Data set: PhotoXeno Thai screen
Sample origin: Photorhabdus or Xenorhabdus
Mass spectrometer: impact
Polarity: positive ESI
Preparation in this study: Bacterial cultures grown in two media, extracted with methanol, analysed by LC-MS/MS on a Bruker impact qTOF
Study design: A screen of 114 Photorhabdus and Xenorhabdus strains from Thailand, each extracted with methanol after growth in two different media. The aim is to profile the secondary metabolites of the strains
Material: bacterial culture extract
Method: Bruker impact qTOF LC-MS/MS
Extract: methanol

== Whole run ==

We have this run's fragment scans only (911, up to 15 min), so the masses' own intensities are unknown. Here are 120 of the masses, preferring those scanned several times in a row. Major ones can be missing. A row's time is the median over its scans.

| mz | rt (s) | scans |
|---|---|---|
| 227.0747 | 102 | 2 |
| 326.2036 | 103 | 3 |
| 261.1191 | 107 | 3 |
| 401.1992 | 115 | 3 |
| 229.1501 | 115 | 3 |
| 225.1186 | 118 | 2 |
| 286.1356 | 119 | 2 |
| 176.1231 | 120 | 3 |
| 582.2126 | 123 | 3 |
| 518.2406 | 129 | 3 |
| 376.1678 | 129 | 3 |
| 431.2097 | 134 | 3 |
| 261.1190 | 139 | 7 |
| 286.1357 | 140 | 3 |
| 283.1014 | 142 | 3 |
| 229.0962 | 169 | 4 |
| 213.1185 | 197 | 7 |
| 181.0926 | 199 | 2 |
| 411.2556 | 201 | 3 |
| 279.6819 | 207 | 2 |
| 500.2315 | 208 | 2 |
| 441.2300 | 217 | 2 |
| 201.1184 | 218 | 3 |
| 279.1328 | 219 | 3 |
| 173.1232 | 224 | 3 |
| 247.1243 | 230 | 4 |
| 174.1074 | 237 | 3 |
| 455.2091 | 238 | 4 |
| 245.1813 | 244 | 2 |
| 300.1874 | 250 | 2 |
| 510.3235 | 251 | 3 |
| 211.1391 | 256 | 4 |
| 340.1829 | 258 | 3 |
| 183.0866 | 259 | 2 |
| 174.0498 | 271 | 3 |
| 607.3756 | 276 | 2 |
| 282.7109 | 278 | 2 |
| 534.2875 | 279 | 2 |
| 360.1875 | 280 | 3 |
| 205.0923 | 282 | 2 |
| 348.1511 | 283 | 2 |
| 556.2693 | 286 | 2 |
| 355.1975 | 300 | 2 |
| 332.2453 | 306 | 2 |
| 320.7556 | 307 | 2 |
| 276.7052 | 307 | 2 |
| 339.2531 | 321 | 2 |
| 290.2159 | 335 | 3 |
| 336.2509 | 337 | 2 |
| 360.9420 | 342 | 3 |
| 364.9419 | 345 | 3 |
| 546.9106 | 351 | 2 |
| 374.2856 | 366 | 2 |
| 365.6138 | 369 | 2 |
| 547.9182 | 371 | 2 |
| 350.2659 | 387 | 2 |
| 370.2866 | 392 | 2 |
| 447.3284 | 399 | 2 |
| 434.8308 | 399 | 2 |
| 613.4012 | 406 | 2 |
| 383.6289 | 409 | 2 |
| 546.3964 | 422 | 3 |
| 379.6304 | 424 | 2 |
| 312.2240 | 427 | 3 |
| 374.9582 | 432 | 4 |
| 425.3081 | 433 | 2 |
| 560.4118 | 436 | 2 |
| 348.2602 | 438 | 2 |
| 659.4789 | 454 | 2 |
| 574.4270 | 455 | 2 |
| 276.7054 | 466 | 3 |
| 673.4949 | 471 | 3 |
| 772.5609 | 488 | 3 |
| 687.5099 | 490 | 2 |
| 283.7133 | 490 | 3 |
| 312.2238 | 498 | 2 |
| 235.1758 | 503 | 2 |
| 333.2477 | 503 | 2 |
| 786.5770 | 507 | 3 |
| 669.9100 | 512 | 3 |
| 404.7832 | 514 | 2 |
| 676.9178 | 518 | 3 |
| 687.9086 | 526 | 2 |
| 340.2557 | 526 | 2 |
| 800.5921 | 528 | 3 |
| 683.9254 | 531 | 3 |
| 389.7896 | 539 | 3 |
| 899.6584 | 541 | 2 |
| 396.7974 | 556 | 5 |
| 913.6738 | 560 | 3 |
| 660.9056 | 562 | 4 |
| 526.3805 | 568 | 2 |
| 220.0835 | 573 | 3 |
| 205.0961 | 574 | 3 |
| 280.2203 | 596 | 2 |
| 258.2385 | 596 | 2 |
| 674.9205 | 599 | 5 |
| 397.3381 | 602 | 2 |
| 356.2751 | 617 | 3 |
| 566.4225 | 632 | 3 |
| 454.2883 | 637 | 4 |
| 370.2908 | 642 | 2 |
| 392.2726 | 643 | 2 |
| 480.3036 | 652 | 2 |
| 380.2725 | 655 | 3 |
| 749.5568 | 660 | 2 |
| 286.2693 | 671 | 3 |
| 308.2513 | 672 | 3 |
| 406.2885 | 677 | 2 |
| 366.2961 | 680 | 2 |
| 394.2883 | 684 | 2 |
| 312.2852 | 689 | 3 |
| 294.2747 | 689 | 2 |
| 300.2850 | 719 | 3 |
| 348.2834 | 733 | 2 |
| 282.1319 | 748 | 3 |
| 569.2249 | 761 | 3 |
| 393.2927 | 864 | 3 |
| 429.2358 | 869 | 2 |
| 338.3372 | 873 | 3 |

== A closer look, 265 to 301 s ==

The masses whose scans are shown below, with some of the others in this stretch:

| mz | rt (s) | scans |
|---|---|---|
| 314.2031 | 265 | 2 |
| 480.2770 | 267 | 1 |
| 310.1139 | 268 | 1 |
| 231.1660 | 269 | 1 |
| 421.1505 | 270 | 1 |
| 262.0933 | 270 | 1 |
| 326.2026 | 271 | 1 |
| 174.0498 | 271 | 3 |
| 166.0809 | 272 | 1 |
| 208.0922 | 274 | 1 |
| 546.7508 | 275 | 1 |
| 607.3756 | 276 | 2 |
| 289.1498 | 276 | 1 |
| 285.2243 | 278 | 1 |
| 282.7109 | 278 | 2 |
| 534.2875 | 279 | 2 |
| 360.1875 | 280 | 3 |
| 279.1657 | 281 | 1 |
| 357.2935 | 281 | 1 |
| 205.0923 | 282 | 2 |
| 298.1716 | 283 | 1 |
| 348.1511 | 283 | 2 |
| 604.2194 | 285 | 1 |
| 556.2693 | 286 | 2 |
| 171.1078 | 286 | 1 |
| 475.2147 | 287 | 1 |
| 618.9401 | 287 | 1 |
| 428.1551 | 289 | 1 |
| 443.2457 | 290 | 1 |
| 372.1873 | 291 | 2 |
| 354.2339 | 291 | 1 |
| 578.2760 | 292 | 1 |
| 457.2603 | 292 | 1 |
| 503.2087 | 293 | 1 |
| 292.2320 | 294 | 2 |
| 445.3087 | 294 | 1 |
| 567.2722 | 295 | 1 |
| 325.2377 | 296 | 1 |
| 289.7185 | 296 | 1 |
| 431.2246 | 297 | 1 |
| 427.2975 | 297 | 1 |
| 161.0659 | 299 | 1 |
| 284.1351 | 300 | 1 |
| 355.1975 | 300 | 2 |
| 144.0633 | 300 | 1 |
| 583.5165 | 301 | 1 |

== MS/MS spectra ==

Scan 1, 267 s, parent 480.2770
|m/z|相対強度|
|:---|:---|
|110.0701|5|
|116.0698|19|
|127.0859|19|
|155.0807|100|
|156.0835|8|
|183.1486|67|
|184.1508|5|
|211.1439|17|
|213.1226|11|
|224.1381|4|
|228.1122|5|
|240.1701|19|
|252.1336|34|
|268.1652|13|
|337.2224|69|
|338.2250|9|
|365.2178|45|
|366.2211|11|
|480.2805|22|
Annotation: [M+H]+ of C23H37N5O6; a weak lead is CCC(C)C(NC(=O)C1CCCN1C(=O)CNC(=O)C1CCCN1)C(=O)N1CCCC1C(=O)O or something close to it. (p = 0.56). Class: Polypeptides.
Annotated peaks:
- 110.0701 = C5H8N3+
- 116.0698 = C5H10NO2+
- 127.0859 = C6H11N2O+
- 155.0807 = C7H11N2O2+
- 183.1486 = C10H19N2O+
- 211.1439 = C11H19N2O2+
- 213.1226 = C10H17N2O3+
- 224.1381 = C11H18N3O2+
- 228.1122 = C13H14N3O+
- 240.1701 = C12H22N3O2+
- 252.1336 = C12H18N3O3+
- 365.2178 = C18H29N4O4+ (C5H9NO2 lost)
- 480.2805 = precursor

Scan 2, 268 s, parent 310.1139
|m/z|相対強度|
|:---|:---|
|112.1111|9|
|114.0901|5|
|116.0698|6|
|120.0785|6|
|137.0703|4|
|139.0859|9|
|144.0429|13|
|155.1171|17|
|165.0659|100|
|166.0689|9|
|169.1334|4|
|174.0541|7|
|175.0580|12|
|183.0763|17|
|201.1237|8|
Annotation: Low-mass fragments fit 116.0698 C5H10NO2+, 112.1111 C7H14N+. Formula: undetermined. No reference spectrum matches.

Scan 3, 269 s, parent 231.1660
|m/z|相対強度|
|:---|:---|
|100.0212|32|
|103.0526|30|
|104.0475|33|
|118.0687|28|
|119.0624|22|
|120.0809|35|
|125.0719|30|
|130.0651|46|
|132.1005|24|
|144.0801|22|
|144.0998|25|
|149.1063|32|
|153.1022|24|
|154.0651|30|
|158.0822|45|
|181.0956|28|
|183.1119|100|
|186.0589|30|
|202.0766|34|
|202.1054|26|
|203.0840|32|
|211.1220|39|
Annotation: Formula: undetermined. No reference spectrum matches.

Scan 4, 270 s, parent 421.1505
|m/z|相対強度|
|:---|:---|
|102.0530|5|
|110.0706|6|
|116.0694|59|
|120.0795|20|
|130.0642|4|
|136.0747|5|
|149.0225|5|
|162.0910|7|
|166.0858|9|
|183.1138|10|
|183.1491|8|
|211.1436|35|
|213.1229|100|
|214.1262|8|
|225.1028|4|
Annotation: Low-mass fragments fit 116.0694 C5H10NO2+. Tentative formulas, best first: C19H25N4O5S+ 0.10. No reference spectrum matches.

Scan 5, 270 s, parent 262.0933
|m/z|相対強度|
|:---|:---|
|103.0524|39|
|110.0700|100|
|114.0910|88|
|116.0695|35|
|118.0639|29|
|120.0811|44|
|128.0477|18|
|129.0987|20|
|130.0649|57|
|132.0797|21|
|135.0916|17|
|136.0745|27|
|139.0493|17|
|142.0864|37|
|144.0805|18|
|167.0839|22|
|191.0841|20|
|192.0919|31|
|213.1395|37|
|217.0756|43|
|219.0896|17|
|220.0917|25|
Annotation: Precursor loses HNCO to 219.0896. Low-mass fragments fit 116.0695 C5H10NO2+. Formula: undetermined. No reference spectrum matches.

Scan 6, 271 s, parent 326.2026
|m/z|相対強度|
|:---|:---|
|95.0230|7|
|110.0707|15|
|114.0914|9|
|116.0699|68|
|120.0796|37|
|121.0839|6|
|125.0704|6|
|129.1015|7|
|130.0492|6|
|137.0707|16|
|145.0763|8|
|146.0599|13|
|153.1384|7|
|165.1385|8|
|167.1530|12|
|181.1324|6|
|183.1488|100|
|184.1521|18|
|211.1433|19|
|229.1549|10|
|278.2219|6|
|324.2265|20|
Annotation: C16H28N3O4+; most likely C16H27N3O4 as [M+H]+. No structure assigned. (p = 0.79).
Annotated peaks:
- 95.0230 = C4H3N2O+
- 110.0707 = C5H8N3+
- 114.0914 = C6H12NO+
- 116.0699 = C5H10NO2+
- 120.0796 = C8H10N+
- 125.0704 = C6H9N2O+
- 130.0492 = C5H8NO3+ (C11H20N2O lost)
- 137.0707 = C7H9N2O+ (C9H19NO3 lost)
- 145.0763 = C9H9N2+
- 146.0599 = C9H8NO+
- 153.1384 = C9H17N2+ (C7H11NO4 lost)
- 165.1385 = C10H17N2+ (C6H11NO4 lost)
- 167.1530 = C10H19N2+ (C6H9NO4 lost)
- 181.1324 = C10H17N2O+ (C6H11NO3 lost)
- 183.1488 = C10H19N2O+ (C6H9NO3 lost)
- 211.1433 = C11H19N2O2+ (C5H9NO2 lost)
- 229.1549 = C11H21N2O3+ (C5H7NO lost)

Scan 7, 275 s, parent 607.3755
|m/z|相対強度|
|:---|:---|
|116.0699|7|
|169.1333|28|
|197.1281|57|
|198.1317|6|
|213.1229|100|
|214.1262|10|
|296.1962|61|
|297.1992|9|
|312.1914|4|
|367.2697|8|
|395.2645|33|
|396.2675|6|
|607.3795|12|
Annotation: [M+H]+ of C30H50N6O7; a weak lead is CC(C)C(NC(=O)C1CCCN1)C(=O)NC(C(=O)NC(C(=O)N1CCCC1C(=O)N1CCCC1C(=O)O)C(C)C)C(C)C or something close to it. (p = 0.65). Class: Polypeptides.
Annotated peaks:
- 116.0699 = C5H10NO2+
- 169.1333 = C9H17N2O+
- 197.1281 = C10H17N2O2+
- 213.1229 = C10H17N2O3+
- 607.3795 = precursor

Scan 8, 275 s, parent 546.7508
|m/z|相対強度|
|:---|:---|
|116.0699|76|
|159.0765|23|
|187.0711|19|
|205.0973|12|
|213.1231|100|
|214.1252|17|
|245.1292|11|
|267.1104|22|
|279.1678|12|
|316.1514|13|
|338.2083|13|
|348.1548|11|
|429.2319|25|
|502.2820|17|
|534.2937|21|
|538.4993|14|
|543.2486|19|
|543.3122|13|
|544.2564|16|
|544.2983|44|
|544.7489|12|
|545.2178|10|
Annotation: Low-mass fragments fit 116.0699 C5H10NO2+. Formula: undetermined. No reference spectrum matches.

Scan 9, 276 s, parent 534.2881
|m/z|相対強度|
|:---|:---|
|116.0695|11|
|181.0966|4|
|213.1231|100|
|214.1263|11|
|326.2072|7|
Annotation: C26H40N5O7+; most likely C26H39N5O7 as [M+H]+. No structure assigned. (p = 0.95).
Annotated peaks:
- 116.0695 = C5H10NO2+
- 181.0966 = C9H13N2O2+
- 213.1231 = C10H17N2O3+

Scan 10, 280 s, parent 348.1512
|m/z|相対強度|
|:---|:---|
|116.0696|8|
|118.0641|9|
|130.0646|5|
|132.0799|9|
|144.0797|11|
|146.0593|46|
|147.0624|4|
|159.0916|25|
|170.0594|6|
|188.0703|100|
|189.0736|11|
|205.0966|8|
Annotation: C17H22N3O5+; most likely C17H21N3O5 as [M+H]+. No structure assigned. (p = 0.99). Class: Carboxylic acids and derivatives.
Annotated peaks:
- 116.0696 = C5H10NO2+
- 118.0641 = C8H8N+
- 130.0646 = C9H8N+
- 132.0799 = C9H10N+
- 144.0797 = C10H10N+
- 146.0593 = C9H8NO+
- 159.0916 = C10H11N2+ (C7H11NO5 lost)
- 170.0594 = C11H8NO+ (C6H14N2O4 lost)
- 188.0703 = C11H10NO2+ (C6H12N2O3 lost)
- 205.0966 = C11H13N2O2+ (C6H9NO3 lost)

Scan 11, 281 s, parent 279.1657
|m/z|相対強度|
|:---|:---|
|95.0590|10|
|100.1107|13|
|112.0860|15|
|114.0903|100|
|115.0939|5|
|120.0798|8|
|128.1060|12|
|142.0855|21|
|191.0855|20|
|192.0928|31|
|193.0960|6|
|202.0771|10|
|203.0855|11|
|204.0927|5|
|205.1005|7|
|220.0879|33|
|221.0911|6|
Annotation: Best ion formula, uncertain: C15H23N2O3+. This scan alone may not settle the call. (p = 0.53).
Annotated peaks:
- 95.0590 = C5H7N2+ (C10H16O3 lost)
- 100.1107 = C6H14N+ (C9H9NO3 lost)
- 114.0903 = C6H12NO+ (C9H11NO2 lost)
- 120.0798 = C8H10N+ (C7H13NO3 lost)
- 128.1060 = C7H14NO+ (C8H9NO2 lost)
- 142.0855 = C7H12NO2+ (C8H11NO lost)

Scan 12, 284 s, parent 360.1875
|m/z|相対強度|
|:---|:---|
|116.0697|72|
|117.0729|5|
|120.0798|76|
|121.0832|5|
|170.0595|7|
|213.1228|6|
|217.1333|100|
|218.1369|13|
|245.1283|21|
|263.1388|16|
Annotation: [M+H]+ of C19H25N3O4; a weak lead is Pro-Phe-Pro, O=C(NC(Cc1ccccc1)C(=O)N1CCCC1C(=O)O)C1CCCN1 or something close to it. (p = 0.58). Class: Polypeptides.
Annotated peaks:
- 116.0697 = C5H10NO2+
- 120.0798 = C8H10N+
- 170.0595 = C11H8NO+ (C8H18N2O3 lost)
- 213.1228 = C10H17N2O3+ (C9H9NO lost)
- 217.1333 = C13H17N2O+ (C6H9NO3 lost)
- 245.1283 = C14H17N2O2+ (C5H9NO2 lost)
- 263.1388 = C14H19N2O3+ (C5H7NO lost)

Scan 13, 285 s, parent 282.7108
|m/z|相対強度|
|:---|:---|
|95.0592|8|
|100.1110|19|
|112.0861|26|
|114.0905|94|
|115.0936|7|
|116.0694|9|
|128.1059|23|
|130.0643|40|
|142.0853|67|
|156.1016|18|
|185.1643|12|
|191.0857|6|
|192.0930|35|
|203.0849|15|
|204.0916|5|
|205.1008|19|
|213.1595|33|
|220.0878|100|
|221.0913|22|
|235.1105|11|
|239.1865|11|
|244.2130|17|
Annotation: Formula: undetermined. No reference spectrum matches.

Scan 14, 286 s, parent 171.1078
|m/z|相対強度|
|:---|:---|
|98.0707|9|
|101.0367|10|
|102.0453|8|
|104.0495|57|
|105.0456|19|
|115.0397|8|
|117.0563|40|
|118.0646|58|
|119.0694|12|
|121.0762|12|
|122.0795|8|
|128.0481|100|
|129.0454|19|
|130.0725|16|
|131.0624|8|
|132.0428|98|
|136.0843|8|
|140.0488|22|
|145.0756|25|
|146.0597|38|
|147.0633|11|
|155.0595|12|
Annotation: Formula: undetermined. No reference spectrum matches.

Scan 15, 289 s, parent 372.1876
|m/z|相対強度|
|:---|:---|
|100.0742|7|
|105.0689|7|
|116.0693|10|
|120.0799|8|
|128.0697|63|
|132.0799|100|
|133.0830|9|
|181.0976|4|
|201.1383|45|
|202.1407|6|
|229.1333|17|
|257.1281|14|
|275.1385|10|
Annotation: C20H26N3O4+; most likely C20H25N3O4 as [M+H]+. No structure assigned. (p = 0.94). Class: Carboxylic acids and derivatives.
Annotated peaks:
- 100.0742 = C5H10NO+
- 105.0689 = C8H9+
- 116.0693 = C5H10NO2+
- 120.0799 = C8H10N+
- 128.0697 = C6H10NO2+
- 132.0799 = C9H10N+
- 181.0976 = C9H13N2O2+ (C11H13NO2 lost)
- 201.1383 = C13H17N2+ (C7H9NO4 lost)
- 229.1333 = C14H17N2O+ (C6H9NO3 lost)
- 257.1281 = C15H17N2O2+ (C5H9NO2 lost)
- 275.1385 = C15H19N2O3+ (C5H7NO lost)

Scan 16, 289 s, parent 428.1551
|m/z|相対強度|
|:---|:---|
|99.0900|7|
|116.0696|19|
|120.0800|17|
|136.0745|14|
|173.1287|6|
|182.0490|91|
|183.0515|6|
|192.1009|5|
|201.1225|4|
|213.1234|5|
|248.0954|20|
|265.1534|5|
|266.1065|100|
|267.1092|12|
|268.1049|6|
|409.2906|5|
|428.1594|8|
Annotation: C17H26N5O6S+; most likely C17H25N5O6S as [M+H]+. No structure assigned. (p = 0.87).
Annotated peaks:
- 99.0900 = C5H11N2+
- 116.0696 = C5H10NO2+
- 120.0800 = C8H10N+
- 136.0745 = C8H10NO+
- 173.1287 = C8H17N2O2+
- 192.1009 = C11H14NO2+
- 201.1225 = C9H17N2O3+
- 213.1234 = C10H17N2O3+
- 248.0954 = C11H14N5S+ (C6H12O6 lost)
- 266.1065 = C11H16N5OS+ (C6H10O5 lost)
- 428.1594 = precursor
Structure candidates for C17H25N5O6S [M+H]+, most likely first:
- CSc1nc(NCC=C(C)COC2OC(CO)C(O)C(O)C2O)c2[nH]cnc2n1 (in silico) (0.13)
- CSc1nc(NCC=C(C)CO)c2ncn(C3OC(CO)C(O)C(O)C3O)c2n1 (in silico) (0.03)
- something else (0.84)

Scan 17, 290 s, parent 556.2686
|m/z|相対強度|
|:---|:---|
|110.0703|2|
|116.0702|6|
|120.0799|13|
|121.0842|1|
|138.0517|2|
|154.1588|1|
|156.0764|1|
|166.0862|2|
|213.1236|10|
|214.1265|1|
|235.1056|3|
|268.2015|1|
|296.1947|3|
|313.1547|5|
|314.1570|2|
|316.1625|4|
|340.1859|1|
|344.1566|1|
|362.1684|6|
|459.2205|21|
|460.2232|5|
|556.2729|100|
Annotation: C26H39N5NaO7+; most likely C26H39N5O7 as [M+Na]+. No structure assigned. (p = 0.78).
Annotated peaks:
- 110.0703 = C5H8N3+
- 116.0702 = C5H10NO2+
- 120.0799 = C8H10N+
- 154.1588 = C10H20N+
- 166.0862 = C9H12NO2+
- 556.2729 = precursor

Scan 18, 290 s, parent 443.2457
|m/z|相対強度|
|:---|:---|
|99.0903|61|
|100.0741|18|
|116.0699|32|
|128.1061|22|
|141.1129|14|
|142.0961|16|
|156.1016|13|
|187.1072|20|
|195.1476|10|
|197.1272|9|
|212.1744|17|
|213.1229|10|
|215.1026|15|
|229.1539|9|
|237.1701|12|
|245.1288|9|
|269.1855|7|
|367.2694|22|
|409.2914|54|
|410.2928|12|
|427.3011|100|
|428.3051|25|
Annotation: Low-mass fragments fit 116.0699 C5H10NO2+, 99.0903 C5H11N2+. Formula: undetermined. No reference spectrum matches.

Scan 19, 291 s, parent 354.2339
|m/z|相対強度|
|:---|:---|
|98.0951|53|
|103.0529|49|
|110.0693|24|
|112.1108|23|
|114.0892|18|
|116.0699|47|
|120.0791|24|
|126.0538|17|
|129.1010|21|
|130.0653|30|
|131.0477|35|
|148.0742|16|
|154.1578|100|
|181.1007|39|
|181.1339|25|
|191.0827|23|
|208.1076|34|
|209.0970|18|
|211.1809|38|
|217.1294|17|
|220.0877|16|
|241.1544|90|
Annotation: Low-mass fragments fit 154.1578 C10H20N+, 116.0699 C5H10NO2+, 112.1108 C7H14N+, 98.0951 C6H12N+. Tentative formulas, best first: C18H32N3O4+ 0.08. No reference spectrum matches.

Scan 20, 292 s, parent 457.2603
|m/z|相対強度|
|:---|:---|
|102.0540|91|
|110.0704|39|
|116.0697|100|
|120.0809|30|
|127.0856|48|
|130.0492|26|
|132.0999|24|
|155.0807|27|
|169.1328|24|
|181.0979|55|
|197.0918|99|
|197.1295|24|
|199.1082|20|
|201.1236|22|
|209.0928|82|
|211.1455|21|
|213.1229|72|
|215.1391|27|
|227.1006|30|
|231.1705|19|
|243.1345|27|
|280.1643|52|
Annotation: C21H37N4O7+; most likely C21H36N4O7 as [M+H]+. No structure assigned. This scan alone may not settle the call. (p = 0.79).
Annotated peaks:
- 102.0540 = C4H8NO2+
- 110.0704 = C5H8N3+
- 116.0697 = C5H10NO2+
- 120.0809 = C8H10N+
- 127.0856 = C6H11N2O+
- 130.0492 = C5H8NO3+
- 155.0807 = C7H11N2O2+
- 169.1328 = C9H17N2O+
- 181.0979 = C9H13N2O2+
- 197.0918 = C9H13N2O3+
- 201.1236 = C9H17N2O3+
- 211.1455 = C16H19+
- 213.1229 = C10H17N2O3+
- 215.1391 = C10H19N2O3+
- 227.1006 = C10H15N2O4+
- 280.1643 = C14H22N3O3+ (C7H15NO4 lost)

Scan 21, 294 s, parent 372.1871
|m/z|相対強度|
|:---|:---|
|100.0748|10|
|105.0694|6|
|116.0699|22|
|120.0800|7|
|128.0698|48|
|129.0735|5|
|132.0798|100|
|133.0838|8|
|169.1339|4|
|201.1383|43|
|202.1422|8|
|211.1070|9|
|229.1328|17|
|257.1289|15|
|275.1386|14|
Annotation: Best ion formula, uncertain: C20H26N3O4+. (p = 0.65).
Annotated peaks:
- 100.0748 = C5H10NO+
- 105.0694 = C8H9+
- 116.0699 = C5H10NO2+
- 120.0800 = C8H10N+
- 128.0698 = C6H10NO2+
- 132.0798 = C9H10N+
- 169.1339 = C9H17N2O+
- 201.1383 = C13H17N2+ (C7H9NO4 lost)
- 211.1070 = C10H15N2O3+ (C10H11NO lost)
- 229.1328 = C14H17N2O+ (C6H9NO3 lost)
- 257.1289 = C15H17N2O2+ (C5H9NO2 lost)
- 275.1386 = C15H19N2O3+ (C5H7NO lost)

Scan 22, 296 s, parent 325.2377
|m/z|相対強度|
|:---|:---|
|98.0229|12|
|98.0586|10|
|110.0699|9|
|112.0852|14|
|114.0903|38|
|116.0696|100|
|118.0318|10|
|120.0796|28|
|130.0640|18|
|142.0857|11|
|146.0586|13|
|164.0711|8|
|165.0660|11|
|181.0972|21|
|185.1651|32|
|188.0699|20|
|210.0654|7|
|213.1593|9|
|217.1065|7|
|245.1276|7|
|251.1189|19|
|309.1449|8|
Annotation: Low-mass fragments fit 116.0696 C5H10NO2+. Formula: undetermined. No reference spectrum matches.

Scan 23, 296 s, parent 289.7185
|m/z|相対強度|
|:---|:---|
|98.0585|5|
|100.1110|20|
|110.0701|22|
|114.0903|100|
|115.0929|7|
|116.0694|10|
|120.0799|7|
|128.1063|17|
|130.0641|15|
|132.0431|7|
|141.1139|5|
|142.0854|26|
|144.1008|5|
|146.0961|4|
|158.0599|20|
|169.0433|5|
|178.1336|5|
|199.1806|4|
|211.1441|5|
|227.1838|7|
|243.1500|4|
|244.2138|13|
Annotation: Formula: undetermined. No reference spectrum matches.

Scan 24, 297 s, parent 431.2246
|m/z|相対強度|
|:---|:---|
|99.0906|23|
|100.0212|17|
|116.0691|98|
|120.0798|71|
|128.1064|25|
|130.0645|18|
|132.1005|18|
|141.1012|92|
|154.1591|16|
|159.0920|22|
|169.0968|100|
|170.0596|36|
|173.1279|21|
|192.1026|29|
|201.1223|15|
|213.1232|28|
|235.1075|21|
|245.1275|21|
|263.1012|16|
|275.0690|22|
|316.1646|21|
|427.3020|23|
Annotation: C22H31N4O5+; most likely C22H30N4O5 as [M+H]+. No structure assigned. (p = 0.85). Class: Polypeptides.
Annotated peaks:
- 99.0906 = C5H11N2+
- 116.0691 = C5H10NO2+
- 120.0798 = C8H10N+
- 128.1064 = C7H14NO+
- 130.0645 = C9H8N+
- 132.1005 = C6H14NO2+
- 141.1012 = C7H13N2O+
- 154.1591 = C10H20N+
- 159.0920 = C10H11N2+
- 169.0968 = C8H13N2O2+
- 170.0596 = C11H8NO+
- 173.1279 = C8H17N2O2+
- 192.1026 = C11H14NO2+
- 201.1223 = C9H17N2O3+
- 213.1232 = C10H17N2O3+
- 235.1075 = C12H15N2O3+ (C10H16N2O2 lost)
- 245.1275 = C14H17N2O2+ (C8H14N2O3 lost)
- 263.1012 = C13H15N2O4+ (C9H16N2O lost)
- 316.1646 = C17H22N3O3+ (C5H9NO2 lost)
Structure candidates for C22H30N4O5 [M+H]+, most likely first:
- CC(N)C(=O)N1CCCC1C(=O)NC(Cc1ccccc1)C(=O)N1CCCC1C(=O)O (in silico) (0.08)
- CC(NC(=O)C1CCCN1)C(=O)NC(Cc1ccccc1)C(=O)N1CCCC1C(=O)O (in silico) (0.03)
- something else (0.89)

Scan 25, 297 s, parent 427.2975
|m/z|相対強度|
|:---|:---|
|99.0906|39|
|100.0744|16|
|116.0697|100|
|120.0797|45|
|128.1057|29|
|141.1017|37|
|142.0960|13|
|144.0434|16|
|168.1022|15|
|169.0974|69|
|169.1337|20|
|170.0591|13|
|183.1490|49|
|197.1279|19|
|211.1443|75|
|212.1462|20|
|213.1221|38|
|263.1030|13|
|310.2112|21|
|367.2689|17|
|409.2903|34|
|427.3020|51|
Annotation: C20H39N6O4+; most likely C20H38N6O4 as [M+H]+. No structure assigned. (p = 0.88).
Annotated peaks:
- 99.0906 = C5H11N2+
- 100.0744 = C5H10NO+
- 116.0697 = C5H10NO2+
- 120.0797 = C8H10N+
- 128.1057 = C7H14NO+
- 141.1017 = C7H13N2O+
- 142.0960 = C6H12N3O+
- 144.0434 = C9H6NO+
- 168.1022 = C9H14NO2+
- 169.0974 = C8H13N2O2+
- 169.1337 = C9H17N2O+
- 170.0591 = C11H8NO+
- 183.1490 = C10H19N2O+
- 197.1279 = C10H17N2O2+
- 211.1443 = C11H19N2O2+
- 213.1221 = C10H17N2O3+
- 310.2112 = C16H28N3O3+ (C4H11N3O lost)
- 367.2689 = C19H35N4O3+ (CH4N2O lost)
- 409.2903 = C20H37N6O3+ (H2O lost)
- 427.3020 = precursor
Structure candidates for C20H38N6O4 [M+H]+, most likely first:
- leupeptin, CC(=O)NC(CC(C)C)C(=O)NC(CC(C)C)C(=O)NC(C=O)CCCNC(=N)N (0.15)
- CCC(C)C(NC(=O)C(CC(C)C)NC(C)=O)C(=O)NC1CCCN(C(=N)N)C1O (0.03)
- something else (0.82)

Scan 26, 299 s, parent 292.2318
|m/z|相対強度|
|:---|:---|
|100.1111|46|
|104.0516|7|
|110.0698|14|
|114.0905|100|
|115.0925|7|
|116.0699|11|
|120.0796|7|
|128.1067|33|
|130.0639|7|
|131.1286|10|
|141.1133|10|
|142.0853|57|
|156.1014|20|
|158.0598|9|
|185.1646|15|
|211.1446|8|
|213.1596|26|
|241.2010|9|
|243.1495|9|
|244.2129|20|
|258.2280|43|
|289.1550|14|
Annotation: Low-mass fragments fit 131.1286 C5H15N4+, 100.1111 C6H14N+. Tentative formulas, best first: C12H30N5O3+ 0.10. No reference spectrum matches.

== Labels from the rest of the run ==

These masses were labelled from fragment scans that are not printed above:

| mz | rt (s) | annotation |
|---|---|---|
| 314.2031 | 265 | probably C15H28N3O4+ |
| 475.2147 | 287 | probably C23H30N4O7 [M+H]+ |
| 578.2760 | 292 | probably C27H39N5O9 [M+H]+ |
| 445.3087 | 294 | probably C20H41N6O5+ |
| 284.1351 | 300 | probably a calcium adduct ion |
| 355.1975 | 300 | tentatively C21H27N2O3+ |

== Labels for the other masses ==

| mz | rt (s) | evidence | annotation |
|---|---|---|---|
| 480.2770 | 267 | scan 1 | tentatively CCC(C)C(NC(=O)C1CCCN1C(=O)CNC(=O)C1CCCN1)C(=O)N1CCCC1C(=O)O or an isomer, C23H37N5O6 [M+H]+ |
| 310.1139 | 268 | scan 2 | no label |
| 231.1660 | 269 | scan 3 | no label |
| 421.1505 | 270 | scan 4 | no label |
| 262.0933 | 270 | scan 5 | no label |
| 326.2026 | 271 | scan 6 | probably C16H27N3O4 [M+H]+ |
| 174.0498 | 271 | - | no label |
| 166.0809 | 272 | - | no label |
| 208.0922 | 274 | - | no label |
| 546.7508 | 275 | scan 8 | no label |
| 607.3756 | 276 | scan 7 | tentatively CC(C)C(NC(=O)C1CCCN1)C(=O)NC(C(=O)NC(C(=O)N1CCCC1C(=O)N1CCCC1C(=O)O)C(C)C)C(C)C or an isomer, C30H50N6O7 [M+H]+ |
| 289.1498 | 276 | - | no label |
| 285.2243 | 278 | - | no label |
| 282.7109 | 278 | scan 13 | no label |
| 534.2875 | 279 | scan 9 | probably C26H39N5O7 [M+H]+ |
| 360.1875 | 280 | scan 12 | tentatively Pro-Phe-Pro or an isomer, C19H25N3O4 [M+H]+ |
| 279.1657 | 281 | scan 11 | tentatively C15H23N2O3+ |
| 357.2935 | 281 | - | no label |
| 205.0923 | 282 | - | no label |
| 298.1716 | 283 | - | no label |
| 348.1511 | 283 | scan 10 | probably C17H21N3O5 [M+H]+ |
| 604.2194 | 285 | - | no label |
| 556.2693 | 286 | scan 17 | probably C26H39N5O7 [M+Na]+ |
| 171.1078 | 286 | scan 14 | no label |
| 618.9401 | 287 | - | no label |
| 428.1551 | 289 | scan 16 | probably C17H25N5O6S [M+H]+ |
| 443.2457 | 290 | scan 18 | no label |
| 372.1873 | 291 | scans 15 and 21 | probably C20H25N3O4 [M+H]+ |
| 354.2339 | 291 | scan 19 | no label |
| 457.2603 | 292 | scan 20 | probably C21H36N4O7 [M+H]+ |
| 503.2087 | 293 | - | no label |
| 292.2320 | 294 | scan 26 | no label |
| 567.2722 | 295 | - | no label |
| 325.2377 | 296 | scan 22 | no label |
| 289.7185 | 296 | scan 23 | no label |
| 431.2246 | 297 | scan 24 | probably C22H30N4O5 [M+H]+ |
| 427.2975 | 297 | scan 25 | probably C20H38N6O4 [M+H]+ |
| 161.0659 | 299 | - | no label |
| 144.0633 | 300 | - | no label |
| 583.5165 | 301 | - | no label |